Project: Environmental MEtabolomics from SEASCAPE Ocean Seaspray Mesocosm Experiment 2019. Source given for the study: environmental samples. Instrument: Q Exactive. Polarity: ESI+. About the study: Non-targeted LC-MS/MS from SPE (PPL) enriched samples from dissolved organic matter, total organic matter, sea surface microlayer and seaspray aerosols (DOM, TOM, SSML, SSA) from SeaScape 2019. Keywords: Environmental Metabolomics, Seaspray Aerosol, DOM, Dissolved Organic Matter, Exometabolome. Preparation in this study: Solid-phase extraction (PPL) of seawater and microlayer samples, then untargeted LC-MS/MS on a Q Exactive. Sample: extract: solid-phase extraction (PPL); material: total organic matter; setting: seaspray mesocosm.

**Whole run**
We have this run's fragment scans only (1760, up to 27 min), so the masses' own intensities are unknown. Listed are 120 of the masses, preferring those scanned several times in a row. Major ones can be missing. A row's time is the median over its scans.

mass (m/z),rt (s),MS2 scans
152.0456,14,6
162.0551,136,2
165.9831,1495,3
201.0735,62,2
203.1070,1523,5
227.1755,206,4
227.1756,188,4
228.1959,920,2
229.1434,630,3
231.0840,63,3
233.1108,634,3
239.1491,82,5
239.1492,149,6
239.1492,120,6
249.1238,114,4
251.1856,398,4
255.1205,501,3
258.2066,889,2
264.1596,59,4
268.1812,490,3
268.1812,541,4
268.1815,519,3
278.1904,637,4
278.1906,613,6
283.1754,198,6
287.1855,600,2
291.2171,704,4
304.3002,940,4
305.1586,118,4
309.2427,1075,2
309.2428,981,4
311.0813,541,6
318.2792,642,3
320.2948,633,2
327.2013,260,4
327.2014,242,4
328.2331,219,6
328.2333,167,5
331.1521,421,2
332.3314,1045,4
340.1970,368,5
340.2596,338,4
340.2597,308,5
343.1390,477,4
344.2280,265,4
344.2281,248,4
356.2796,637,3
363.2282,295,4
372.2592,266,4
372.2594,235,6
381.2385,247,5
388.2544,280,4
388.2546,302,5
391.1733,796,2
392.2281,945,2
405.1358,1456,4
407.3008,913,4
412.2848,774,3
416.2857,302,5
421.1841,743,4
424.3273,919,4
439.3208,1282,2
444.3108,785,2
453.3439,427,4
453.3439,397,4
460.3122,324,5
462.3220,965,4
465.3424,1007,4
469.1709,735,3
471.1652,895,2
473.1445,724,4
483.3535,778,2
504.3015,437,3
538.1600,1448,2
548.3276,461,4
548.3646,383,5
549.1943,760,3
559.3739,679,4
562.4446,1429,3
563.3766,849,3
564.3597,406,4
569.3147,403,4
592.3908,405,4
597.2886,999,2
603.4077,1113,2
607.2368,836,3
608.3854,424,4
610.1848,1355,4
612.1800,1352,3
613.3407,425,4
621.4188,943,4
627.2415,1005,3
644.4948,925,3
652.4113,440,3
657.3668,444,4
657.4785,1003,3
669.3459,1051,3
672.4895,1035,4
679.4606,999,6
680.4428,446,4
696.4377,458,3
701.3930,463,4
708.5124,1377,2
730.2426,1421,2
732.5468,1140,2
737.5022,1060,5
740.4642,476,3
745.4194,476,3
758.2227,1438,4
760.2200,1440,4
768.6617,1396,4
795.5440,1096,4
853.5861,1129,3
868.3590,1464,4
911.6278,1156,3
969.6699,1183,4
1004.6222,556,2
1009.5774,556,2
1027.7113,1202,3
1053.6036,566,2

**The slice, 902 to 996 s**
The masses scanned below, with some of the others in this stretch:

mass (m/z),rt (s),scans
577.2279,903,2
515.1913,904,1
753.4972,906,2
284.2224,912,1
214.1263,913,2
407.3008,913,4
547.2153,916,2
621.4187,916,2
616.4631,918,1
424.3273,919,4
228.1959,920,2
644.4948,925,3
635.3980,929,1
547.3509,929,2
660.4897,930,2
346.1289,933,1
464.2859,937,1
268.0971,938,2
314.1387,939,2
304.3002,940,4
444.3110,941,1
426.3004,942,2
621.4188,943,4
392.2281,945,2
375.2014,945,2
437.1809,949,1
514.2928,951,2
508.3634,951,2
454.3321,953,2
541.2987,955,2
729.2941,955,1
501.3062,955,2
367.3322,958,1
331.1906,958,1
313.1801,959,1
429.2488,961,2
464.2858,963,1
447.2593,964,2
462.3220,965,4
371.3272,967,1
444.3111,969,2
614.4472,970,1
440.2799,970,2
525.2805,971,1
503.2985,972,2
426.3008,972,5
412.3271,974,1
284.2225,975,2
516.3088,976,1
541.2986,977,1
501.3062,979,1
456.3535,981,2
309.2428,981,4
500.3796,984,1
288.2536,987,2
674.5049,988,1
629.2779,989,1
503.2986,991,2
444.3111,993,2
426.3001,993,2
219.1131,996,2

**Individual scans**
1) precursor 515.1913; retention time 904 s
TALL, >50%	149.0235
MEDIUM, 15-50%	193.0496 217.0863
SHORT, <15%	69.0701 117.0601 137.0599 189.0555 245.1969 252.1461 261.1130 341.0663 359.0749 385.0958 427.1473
Best ion formula, uncertain: C27H31O10+.
Peak assignments: 69.0701: C5H9+ | 137.0599: C8H9O2+ | 149.0235: C8H5O3+ | 189.0555: C11H9O3+ | 193.0496: C10H9O4+ | 217.0863: C13H13O3+ | 261.1130: C15H17O4+ | 341.0663: C18H13O7+

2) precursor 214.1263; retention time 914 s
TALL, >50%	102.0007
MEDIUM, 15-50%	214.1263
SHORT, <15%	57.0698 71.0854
C11H19NOS, seen as [M+H]+; assigned to Octhilinone, CCCCCCCCn1sccc1=O.
Peak assignments: 57.0698: C4H9+ | 71.0854: C5H11+ | 102.0007: C3H4NOS+ | 214.1263: C11H20NOS+ precursor
Chance of each structure for C11H19NOS [M+H]+: Octhilinone, CCCCCCCCn1sccc1=O 97% | something else 3%

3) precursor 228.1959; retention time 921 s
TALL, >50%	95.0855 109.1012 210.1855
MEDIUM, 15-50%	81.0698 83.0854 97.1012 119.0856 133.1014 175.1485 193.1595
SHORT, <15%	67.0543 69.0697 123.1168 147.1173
The ion is C13H26NO2+. Class: Fatty Acyls.
Peak assignments: 67.0543: C5H7+ | 69.0697: C5H9+ | 81.0698: C6H9+ | 83.0854: C6H11+ | 95.0855: C7H11+ | 97.1012: C7H13+ | 109.1012: C8H13+ | 119.0856: C9H11+ | 123.1168: C9H15+ | 133.1014: C10H13+ | 147.1173: C11H15+ | 175.1485: C13H19+ (loss of 2 H2O + NH3) | 193.1595: C13H21O+ (loss of H2O + NH3) | 210.1855: C13H24NO+ (loss of H2O)

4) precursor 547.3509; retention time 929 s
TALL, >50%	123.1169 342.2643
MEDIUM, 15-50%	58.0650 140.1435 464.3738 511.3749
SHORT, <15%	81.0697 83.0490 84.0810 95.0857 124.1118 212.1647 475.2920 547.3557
Neutral losses: HCl to 511.3749. Small ions: 140.1435 C9H18N+, 124.1118 C8H14N+, 123.1169 C9H15+, 83.0490 C5H7O+, 81.0697 C6H9+, 58.0650 C3H8N+.

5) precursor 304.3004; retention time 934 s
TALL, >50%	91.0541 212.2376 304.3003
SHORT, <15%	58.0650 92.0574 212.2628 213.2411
[M]+ of C21H38N: Benzododecinium, CCCCCCCCCCCC[N+](C)(C)Cc1ccccc1, or an isomer much like it.
Peak assignments: 58.0650: C3H8N+ | 91.0541: C7H7+ | 212.2376: C14H30N+ (loss of C7H8) | 304.3003: C21H38N+ precursor

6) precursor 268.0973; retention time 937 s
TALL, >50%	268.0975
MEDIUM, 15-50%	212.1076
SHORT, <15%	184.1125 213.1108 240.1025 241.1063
The ion is C16H14NO3+.
Peak assignments: 184.1125: C13H14N+ (loss of C3O3) | 212.1076: C14H14NO+ (loss of C2O2) | 240.1025: C15H14NO2+ (loss of CO) | 268.0975: C16H14NO3+ precursor

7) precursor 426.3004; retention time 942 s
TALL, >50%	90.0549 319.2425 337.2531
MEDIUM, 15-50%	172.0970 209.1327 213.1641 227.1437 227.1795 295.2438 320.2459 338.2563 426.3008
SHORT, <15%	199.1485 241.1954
Likely formula C27H43NO5 ([M+H-2H2O]+, ion C27H40NO3+).
Peak assignments: 90.0549: C3H8NO2+ | 172.0970: C8H14NO3+ | 199.1485: C15H19+ | 209.1327: C16H17+ | 213.1641: C16H21+ | 227.1437: C16H19O+ | 227.1795: C17H23+ | 241.1954: C18H25+ | 319.2425: C24H31+ | 337.2531: C24H33O+ (loss of C3H7NO2) | 426.3008: C27H40NO3+ precursor

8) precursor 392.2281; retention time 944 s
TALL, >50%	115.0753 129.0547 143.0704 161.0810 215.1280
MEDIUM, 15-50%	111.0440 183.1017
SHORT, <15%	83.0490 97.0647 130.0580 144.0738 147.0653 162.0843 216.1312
Likely formula C18H30O8 ([M+NH4]+, ion C18H34NO8+).
Peak assignments: 83.0490: C5H7O+ | 97.0647: C6H9O+ | 111.0440: C6H7O2+ | 115.0753: C6H11O2+ | 129.0547: C6H9O3+ | 143.0704: C7H11O3+ | 147.0653: C6H11O4+ | 161.0810: C7H13O4+ | 183.1017: C10H15O3+ | 215.1280: C11H19O4+
Chance of each structure for C18H30O8 [M+NH4]+: COC(=O)CCCCC(=O)OCCCCOC(=O)CCCCC(=O)OC 31% | something else 69%

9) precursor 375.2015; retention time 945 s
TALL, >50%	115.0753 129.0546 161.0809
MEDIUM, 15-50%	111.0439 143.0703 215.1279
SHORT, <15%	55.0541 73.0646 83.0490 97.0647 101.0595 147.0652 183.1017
Comes out with scan 8, and together they fit one molecule, C18H30O8, as [M+NH4]+ there and [M+H]+ here. The ion is then C18H31O8+.
Peak assignments: 55.0541: C4H7+ | 83.0490: C5H7O+ | 97.0647: C6H9O+ | 111.0439: C6H7O2+ | 115.0753: C6H11O2+ | 129.0546: C6H9O3+ | 143.0703: C7H11O3+ | 147.0652: C6H11O4+ | 161.0809: C7H13O4+ | 183.1017: C10H15O3+ | 215.1279: C11H19O4+

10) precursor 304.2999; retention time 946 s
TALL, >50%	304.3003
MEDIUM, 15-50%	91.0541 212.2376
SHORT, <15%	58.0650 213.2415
[M]+ of C21H38N: Benzododecinium, CCCCCCCCCCCC[N+](C)(C)Cc1ccccc1, or an isomer much like it.
Peak assignments: 58.0650: C3H8N+ | 91.0541: C7H7+ | 212.2376: C14H30N+ (loss of C7H8) | 304.3003: C21H38N+ precursor

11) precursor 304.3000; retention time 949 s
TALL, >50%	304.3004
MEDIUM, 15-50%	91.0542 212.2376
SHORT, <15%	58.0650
The ion is C21H38N+.
Peak assignments: 58.0650: C3H8N+ | 91.0542: C7H7+ | 212.2376: C14H30N+ (loss of C7H8) | 304.3004: C21H38N+ precursor

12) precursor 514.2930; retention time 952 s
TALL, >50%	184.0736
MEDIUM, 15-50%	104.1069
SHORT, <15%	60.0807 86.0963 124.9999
[M+H]+ of LPC 18:5, C26H44NO7P (rule-based lipid annotation).
Peak assignments: 86.0963: C5H12N+ | 104.1069: C5H14NO+ | 124.9999: C2H6O4P+ | 184.0736: C5H15NO4P+

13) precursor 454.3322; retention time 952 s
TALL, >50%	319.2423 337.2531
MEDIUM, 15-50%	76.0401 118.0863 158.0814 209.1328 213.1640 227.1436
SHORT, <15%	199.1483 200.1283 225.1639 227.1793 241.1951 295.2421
Likely formula C29H47NO5 ([M+H-2H2O]+, ion C29H44NO3+).
Peak assignments: 76.0401: C2H6NO2+ | 118.0863: C5H12NO2+ | 158.0814: C7H12NO3+ | 199.1483: C15H19+ | 200.1283: C10H18NO3+ | 209.1328: C16H17+ | 213.1640: C16H21+ | 225.1639: C17H21+ | 227.1436: C16H19O+ | 227.1793: C17H23+ | 241.1951: C18H25+ | 295.2421: C22H31+ | 319.2423: C24H31+ | 337.2531: C24H33O+

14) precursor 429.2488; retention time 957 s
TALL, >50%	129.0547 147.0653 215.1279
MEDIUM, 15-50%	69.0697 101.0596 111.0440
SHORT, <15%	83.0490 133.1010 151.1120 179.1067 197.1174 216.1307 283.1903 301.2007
The ion is C22H37O8+.
Peak assignments: 69.0697: C5H9+ | 83.0490: C5H7O+ | 101.0596: C5H9O2+ | 111.0440: C6H7O2+ | 129.0547: C6H9O3+ | 147.0653: C6H11O4+ | 151.1120: C10H15O+ | 179.1067: C11H15O2+ | 197.1174: C11H17O3+ | 215.1279: C11H19O4+ | 283.1903: C16H27O4+

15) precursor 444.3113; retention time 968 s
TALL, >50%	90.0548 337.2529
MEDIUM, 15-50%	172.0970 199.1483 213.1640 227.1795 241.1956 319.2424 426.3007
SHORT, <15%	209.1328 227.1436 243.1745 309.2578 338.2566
Putatively Ala-CA (C27H45NO6, [M+H-2H2O]+): C12C(O)CC3CC(O)CCC3(C)C1CC(O)C1(C)C(C(C)CCC(=O)NC(C)C(=O)O)CCC21.
Peak assignments: 90.0548: C3H8NO2+ | 172.0970: C8H14NO3+ | 199.1483: C15H19+ | 209.1328: C16H17+ | 213.1640: C16H21+ | 227.1436: C16H19O+ | 227.1795: C17H23+ | 241.1956: C18H25+ | 243.1745: C17H23O+ | 309.2578: C23H33+ | 319.2424: C24H31+ | 337.2529: C24H33O+ | 426.3007: C27H40NO3+ (loss of H2O)

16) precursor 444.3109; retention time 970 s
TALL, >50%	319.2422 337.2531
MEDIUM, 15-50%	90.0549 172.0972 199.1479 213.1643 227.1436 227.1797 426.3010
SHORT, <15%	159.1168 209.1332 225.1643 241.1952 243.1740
Ala-CA, C27H45NO6, [M+H-2H2O]+, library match (level 2). SMILES CC(NC(=O)CCC(C)C1CCC2C3C(O)CC4CC(O)CCC4(C)C3CC(O)C12C)C(=O)O.
Peak assignments: 90.0549: C3H8NO2+ | 159.1168: C12H15+ | 172.0972: C8H14NO3+ | 199.1479: C15H19+ | 209.1332: C16H17+ | 213.1643: C16H21+ | 225.1643: C17H21+ | 227.1436: C16H19O+ | 227.1797: C17H23+ | 241.1952: C18H25+ | 243.1740: C17H23O+ | 319.2422: C24H31+ | 337.2531: C24H33O+ | 426.3010: C27H40NO3+ (loss of H2O)

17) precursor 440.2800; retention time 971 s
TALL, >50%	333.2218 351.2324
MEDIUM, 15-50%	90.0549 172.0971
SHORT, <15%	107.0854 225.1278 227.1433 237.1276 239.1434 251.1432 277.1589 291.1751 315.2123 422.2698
The ion is C27H38NO4+. Class: Steroids and steroid derivatives.
Peak assignments: 90.0549: C3H8NO2+ | 172.0971: C8H14NO3+ | 225.1278: C16H17O+ | 227.1433: C16H19O+ | 237.1276: C17H17O+ | 239.1434: C17H19O+ | 251.1432: C18H19O+ | 277.1589: C20H21O+ | 291.1751: C21H23O+ | 333.2218: C24H29O+ | 351.2324: C24H31O2+ (loss of C3H7NO2) | 422.2698: C27H36NO3+ (loss of H2O)

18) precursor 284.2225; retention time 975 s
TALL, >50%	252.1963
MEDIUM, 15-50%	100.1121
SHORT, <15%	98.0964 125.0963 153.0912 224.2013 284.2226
The ion is C16H30NO3+.
Peak assignments: 98.0964: C6H12N+ | 100.1121: C6H14N+ | 224.2013: C14H26NO+ (loss of C2H4O2) | 252.1963: C15H26NO2+ (loss of CH4O) | 284.2226: C16H30NO3+ precursor

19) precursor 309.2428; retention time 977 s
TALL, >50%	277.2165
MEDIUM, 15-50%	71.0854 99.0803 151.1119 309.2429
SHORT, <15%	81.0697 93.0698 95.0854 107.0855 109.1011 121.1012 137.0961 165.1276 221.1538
The ion is C19H33O3+. Possibly formed in the source.
Peak assignments: 71.0854: C5H11+ | 81.0697: C6H9+ | 93.0698: C7H9+ | 95.0854: C7H11+ | 99.0803: C6H11O+ | 107.0855: C8H11+ | 109.1011: C8H13+ | 121.1012: C9H13+ | 137.0961: C9H13O+ | 151.1119: C10H15O+ | 165.1276: C11H17O+ | 221.1538: C14H21O2+ (loss of C5H12O) | 277.2165: C18H29O2+ (loss of CH4O) | 309.2429: C19H33O3+ precursor

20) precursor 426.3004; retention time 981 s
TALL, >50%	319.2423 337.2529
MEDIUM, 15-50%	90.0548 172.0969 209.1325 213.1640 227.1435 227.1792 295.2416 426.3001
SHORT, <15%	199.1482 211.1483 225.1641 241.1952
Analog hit: Ala-DCA | CC(NC(=O)CCC(C)C1CCC2C3CCC4CC(O)CCC4(C)C3CC(O)C12C)C(=O)O | [M+H-2H2O]+ | delta -2.0157 | -H2. That gives C27H40NO3+. The formula is firmer than the structure.
Peak assignments: 90.0548: C3H8NO2+ | 172.0969: C8H14NO3+ | 199.1482: C15H19+ | 209.1325: C16H17+ | 211.1483: C16H19+ | 213.1640: C16H21+ | 225.1641: C17H21+ | 227.1435: C16H19O+ | 227.1792: C17H23+ | 241.1952: C18H25+ | 295.2416: C22H31+ | 319.2423: C24H31+ | 337.2529: C24H33O+ (loss of C3H7NO2) | 426.3001: C27H40NO3+ precursor

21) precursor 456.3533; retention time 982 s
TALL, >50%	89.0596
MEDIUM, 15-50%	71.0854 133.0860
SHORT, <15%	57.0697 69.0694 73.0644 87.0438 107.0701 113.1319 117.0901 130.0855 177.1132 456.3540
Likely formula C22H46O8 ([M+NH4]+, ion C22H50NO8+).
Peak assignments: 57.0697: C4H9+ | 69.0694: C5H9+ | 71.0854: C5H11+ | 73.0644: C4H9O+ | 89.0596: C4H9O2+ | 107.0701: C4H11O3+ | 117.0901: C6H13O2+ | 133.0860: C6H13O3+ | 177.1132: C8H17O4+ | 456.3540: C22H50NO8+ precursor
Chance of each structure for C22H46O8 [M+NH4]+: CCCCCCCCOCCOCCOCCOCCOCCOCCOCCO 47% | CCCCC(CC)COCCOCCOCCOCCOCCOCCOCCO 9% | something else 44%

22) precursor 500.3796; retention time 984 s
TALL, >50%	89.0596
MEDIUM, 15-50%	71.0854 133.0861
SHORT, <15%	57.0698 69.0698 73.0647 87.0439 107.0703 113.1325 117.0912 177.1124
[M+NH4]+ of C24H50O9; best candidate, uncertain: CCCCCCCCOCCOCCOCCOCCOCCOCCOCCOCCO.
Peak assignments: 57.0698: C4H9+ | 71.0854: C5H11+ | 73.0647: C4H9O+ | 87.0439: C4H7O2+ | 89.0596: C4H9O2+ | 107.0703: C4H11O3+ | 117.0912: C6H13O2+ | 133.0861: C6H13O3+ | 177.1124: C8H17O4+
Chance of each structure for C24H50O9 [M+NH4]+: CCCCCCCCOCCOCCOCCOCCOCCOCCOCCOCCO 65% | something else 35%

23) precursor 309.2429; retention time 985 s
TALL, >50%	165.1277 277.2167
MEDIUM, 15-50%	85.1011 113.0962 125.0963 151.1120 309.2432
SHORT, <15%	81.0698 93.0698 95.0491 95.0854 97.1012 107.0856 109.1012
The ion is C19H33O3+.
Peak assignments: 81.0698: C6H9+ | 85.1011: C6H13+ | 93.0698: C7H9+ | 95.0491: C6H7O+ | 95.0854: C7H11+ | 97.1012: C7H13+ | 107.0856: C8H11+ | 109.1012: C8H13+ | 113.0962: C7H13O+ | 125.0963: C8H13O+ | 151.1120: C10H15O+ | 165.1277: C11H17O+ | 277.2167: C18H29O2+ (loss of CH4O) | 309.2432: C19H33O3+ precursor

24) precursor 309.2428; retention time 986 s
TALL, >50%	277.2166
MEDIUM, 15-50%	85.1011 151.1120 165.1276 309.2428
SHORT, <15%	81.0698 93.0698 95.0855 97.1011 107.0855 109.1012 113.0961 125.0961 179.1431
The ion is C19H33O3+.
Peak assignments: 81.0698: C6H9+ | 85.1011: C6H13+ | 93.0698: C7H9+ | 95.0855: C7H11+ | 97.1011: C7H13+ | 107.0855: C8H11+ | 109.1012: C8H13+ | 113.0961: C7H13O+ | 125.0961: C8H13O+ | 151.1120: C10H15O+ | 165.1276: C11H17O+ | 179.1431: C12H19O+ | 277.2166: C18H29O2+ (loss of CH4O) | 309.2428: C19H33O3+ precursor

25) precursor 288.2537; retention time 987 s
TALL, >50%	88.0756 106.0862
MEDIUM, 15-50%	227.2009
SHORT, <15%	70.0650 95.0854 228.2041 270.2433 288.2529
C16H33NO3, seen as [M+H]+. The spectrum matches Lauryl diethanolamide, CCCCCCCCCCCC(=O)N(CCO)CCO (MSI level 2). Chain, branch and double-bond positions are not determined.
Peak assignments: 70.0650: C4H8N+ | 88.0756: C4H10NO+ | 95.0854: C7H11+ | 106.0862: C4H12NO2+ | 227.2009: C14H27O2+ (loss of C2H7NO) | 270.2433: C16H32NO2+ (loss of H2O) | 288.2529: C16H34NO3+ precursor

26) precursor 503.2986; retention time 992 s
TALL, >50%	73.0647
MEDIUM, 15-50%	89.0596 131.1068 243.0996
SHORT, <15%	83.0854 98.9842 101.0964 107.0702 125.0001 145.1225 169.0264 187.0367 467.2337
Likely formula C22H47O10P ([M+H]+, ion C22H48O10P+).
Peak assignments: 73.0647: C4H9O+ | 89.0596: C4H9O2+ | 98.9842: H4O4P+ | 101.0964: C6H13O+ | 131.1068: C7H15O2+ | 145.1225: C8H17O2+ | 187.0367: C4H12O6P+ | 243.0996: C8H20O6P+
Chance of each structure for C22H47O10P [M+H]+: CCCCOCCOCCOP(=O)(OCCOCCOCCC)OCCOCCOCCC (in silico) 16% | something else 84%

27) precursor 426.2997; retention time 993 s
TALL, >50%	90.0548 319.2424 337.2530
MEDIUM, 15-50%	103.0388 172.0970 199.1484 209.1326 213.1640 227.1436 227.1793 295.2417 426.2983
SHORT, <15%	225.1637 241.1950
Likely formula C27H43NO5 ([M+H-2H2O]+, ion C27H40NO3+). Class: Steroids and steroid derivatives.
Peak assignments: 90.0548: C3H8NO2+ | 103.0388: C4H7O3+ | 172.0970: C8H14NO3+ | 199.1484: C15H19+ | 209.1326: C16H17+ | 213.1640: C16H21+ | 225.1637: C17H21+ | 227.1436: C16H19O+ | 227.1793: C17H23+ | 241.1950: C18H25+ | 295.2417: C22H31+ | 319.2424: C24H31+ | 337.2530: C24H33O+ (loss of C3H7NO2) | 426.2983: C27H40NO3+ precursor

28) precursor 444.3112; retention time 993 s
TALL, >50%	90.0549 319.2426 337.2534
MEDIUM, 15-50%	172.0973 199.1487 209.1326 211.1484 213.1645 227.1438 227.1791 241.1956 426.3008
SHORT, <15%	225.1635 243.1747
Putatively Ala-CA (C27H45NO6, [M+H-2H2O]+): CC(NC(=O)CCC(C)C1CCC2C3C(O)CC4CC(O)CCC4(C)C3CC(O)C12C)C(=O)O.
Peak assignments: 90.0549: C3H8NO2+ | 172.0973: C8H14NO3+ | 199.1487: C15H19+ | 209.1326: C16H17+ | 211.1484: C16H19+ | 213.1645: C16H21+ | 225.1635: C17H21+ | 227.1438: C16H19O+ | 227.1791: C17H23+ | 241.1956: C18H25+ | 243.1747: C17H23O+ | 319.2426: C24H31+ | 337.2534: C24H33O+ | 426.3008: C27H40NO3+ (loss of H2O)

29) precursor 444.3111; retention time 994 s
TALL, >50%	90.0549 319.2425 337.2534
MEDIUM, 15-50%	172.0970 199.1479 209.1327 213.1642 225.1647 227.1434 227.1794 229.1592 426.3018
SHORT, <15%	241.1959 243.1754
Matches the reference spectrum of Ala-CA. Formula C27H45NO6, ion [M+H-2H2O]+, structure C(C)(CCC(=O)NC(C)C(=O)O)C1CCC2C3C(O)CC4CC(O)CCC4(C)C3CC(O)C12C.
Peak assignments: 90.0549: C3H8NO2+ | 172.0970: C8H14NO3+ | 199.1479: C15H19+ | 209.1327: C16H17+ | 213.1642: C16H21+ | 225.1647: C17H21+ | 227.1434: C16H19O+ | 227.1794: C17H23+ | 229.1592: C16H21O+ | 241.1959: C18H25+ | 243.1754: C17H23O+ | 319.2425: C24H31+ | 337.2534: C24H33O+ | 426.3018: C27H40NO3+ (loss of H2O)

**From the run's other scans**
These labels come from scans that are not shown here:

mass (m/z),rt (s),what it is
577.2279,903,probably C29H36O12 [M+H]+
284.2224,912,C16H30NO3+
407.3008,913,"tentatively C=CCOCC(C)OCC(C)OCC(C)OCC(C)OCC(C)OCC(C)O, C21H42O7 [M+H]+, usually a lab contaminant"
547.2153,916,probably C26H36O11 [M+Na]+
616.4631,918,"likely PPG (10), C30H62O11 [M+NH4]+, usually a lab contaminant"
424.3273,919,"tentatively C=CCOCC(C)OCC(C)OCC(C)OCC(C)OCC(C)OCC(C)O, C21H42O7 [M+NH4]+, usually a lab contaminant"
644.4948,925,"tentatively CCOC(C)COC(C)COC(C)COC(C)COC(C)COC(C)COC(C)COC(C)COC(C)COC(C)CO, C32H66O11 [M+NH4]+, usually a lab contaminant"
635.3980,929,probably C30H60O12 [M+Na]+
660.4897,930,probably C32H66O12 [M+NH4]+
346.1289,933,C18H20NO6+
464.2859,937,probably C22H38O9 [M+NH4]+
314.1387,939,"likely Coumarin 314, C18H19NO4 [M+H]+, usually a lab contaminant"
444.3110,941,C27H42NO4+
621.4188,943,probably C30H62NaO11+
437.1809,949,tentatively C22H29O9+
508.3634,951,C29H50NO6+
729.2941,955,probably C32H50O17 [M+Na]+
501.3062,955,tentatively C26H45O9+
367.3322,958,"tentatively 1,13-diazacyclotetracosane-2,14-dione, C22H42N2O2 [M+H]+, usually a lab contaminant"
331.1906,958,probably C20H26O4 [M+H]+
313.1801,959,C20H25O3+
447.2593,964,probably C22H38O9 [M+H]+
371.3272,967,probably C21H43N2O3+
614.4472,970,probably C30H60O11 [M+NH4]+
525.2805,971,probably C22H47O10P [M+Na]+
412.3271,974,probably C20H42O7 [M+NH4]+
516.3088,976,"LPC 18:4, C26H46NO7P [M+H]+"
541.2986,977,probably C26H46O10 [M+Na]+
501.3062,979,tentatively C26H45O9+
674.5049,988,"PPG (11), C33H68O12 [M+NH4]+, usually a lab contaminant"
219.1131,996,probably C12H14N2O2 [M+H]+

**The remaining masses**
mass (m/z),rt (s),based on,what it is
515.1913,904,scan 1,tentatively C27H31O10+
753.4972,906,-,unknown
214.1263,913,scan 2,"Octhilinone, C11H19NOS [M+H]+, usually a lab contaminant"
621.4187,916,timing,"probably [M+Na]+ of the molecule that gives 616.4631 (likely PPG (10)), usually a lab contaminant"
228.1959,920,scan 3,C13H26NO2+
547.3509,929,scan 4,unknown
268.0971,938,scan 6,C16H14NO3+
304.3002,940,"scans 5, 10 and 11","Benzododecinium or an isomer, C21H38N [M]+, usually a lab contaminant"
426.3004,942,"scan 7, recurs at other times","probably C27H43NO5 [M+H-2H2O]+ (perhaps background, or a peak's tail)"
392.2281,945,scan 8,probably C18H30O8 [M+NH4]+
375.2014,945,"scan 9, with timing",probably [M+H]+ of the molecule that gives 392.2281 (C18H30O8)
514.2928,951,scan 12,"LPC 18:5, C26H44NO7P [M+H]+"
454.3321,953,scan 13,probably C29H47NO5 [M+H-2H2O]+
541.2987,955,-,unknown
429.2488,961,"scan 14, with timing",probably [M+H-H2O]+ of the molecule that gives 447.2593 (C22H38O9)
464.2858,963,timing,probably [M+NH4]+ of the molecule that gives 447.2593 (C22H38O9)
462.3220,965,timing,probably [M+H-H2O]+ of the molecule that gives 444.3111 (putatively Ala-CA)
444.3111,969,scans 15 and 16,"putatively Ala-CA, C27H45NO6 [M+H-2H2O]+"
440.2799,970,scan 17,C27H38NO4+
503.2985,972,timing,probably [M+H]+ of the molecule that gives 525.2805 (C22H47O10P)
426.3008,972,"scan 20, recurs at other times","C27H40NO3+ (perhaps background, or a peak's tail)"
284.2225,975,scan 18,C16H30NO3+
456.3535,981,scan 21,probably C22H46O8 [M+NH4]+
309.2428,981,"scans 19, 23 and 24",C19H33O3+
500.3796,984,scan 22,"tentatively CCCCCCCCOCCOCCOCCOCCOCCOCCOCCOCCO, C24H50O9 [M+NH4]+, usually a lab contaminant"
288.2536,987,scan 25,"putatively Lauryl diethanolamide or an isomer, C16H33NO3 [M+H]+, usually a lab contaminant"
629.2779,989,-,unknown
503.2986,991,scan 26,probably C22H47O10P [M+H]+
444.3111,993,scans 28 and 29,"putatively Ala-CA, C27H45NO6 [M+H-2H2O]+"
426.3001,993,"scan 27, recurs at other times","probably C27H43NO5 [M+H-2H2O]+ (perhaps background, or a peak's tail)"

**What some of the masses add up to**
- At 918 s, 2 masses probably come from one molecule, likely PPG (10) (C30H62O11), usually a lab contaminant: 616.4631 [M+NH4]+ and 621.4187 [M+Na]+.
- At 945 s, 2 masses probably come from one molecule, C18H30O8: 392.2281 [M+NH4]+ and 375.2014 [M+H]+.
- At 964 s, 3 masses probably come from one molecule, C22H38O9: 447.2593 [M+H]+, 464.2858 [M+NH4]+ and 429.2488 [M+H-H2O]+.
- At 969 s, 2 masses probably come from one molecule, putatively Ala-CA (C27H45NO6): 444.3111 [M+H-2H2O]+ and 462.3220 [M+H-H2O]+.
- At 971 s, 2 masses probably come from one molecule, C22H47O10P: 525.2805 [M+Na]+ and 503.2985 [M+H]+.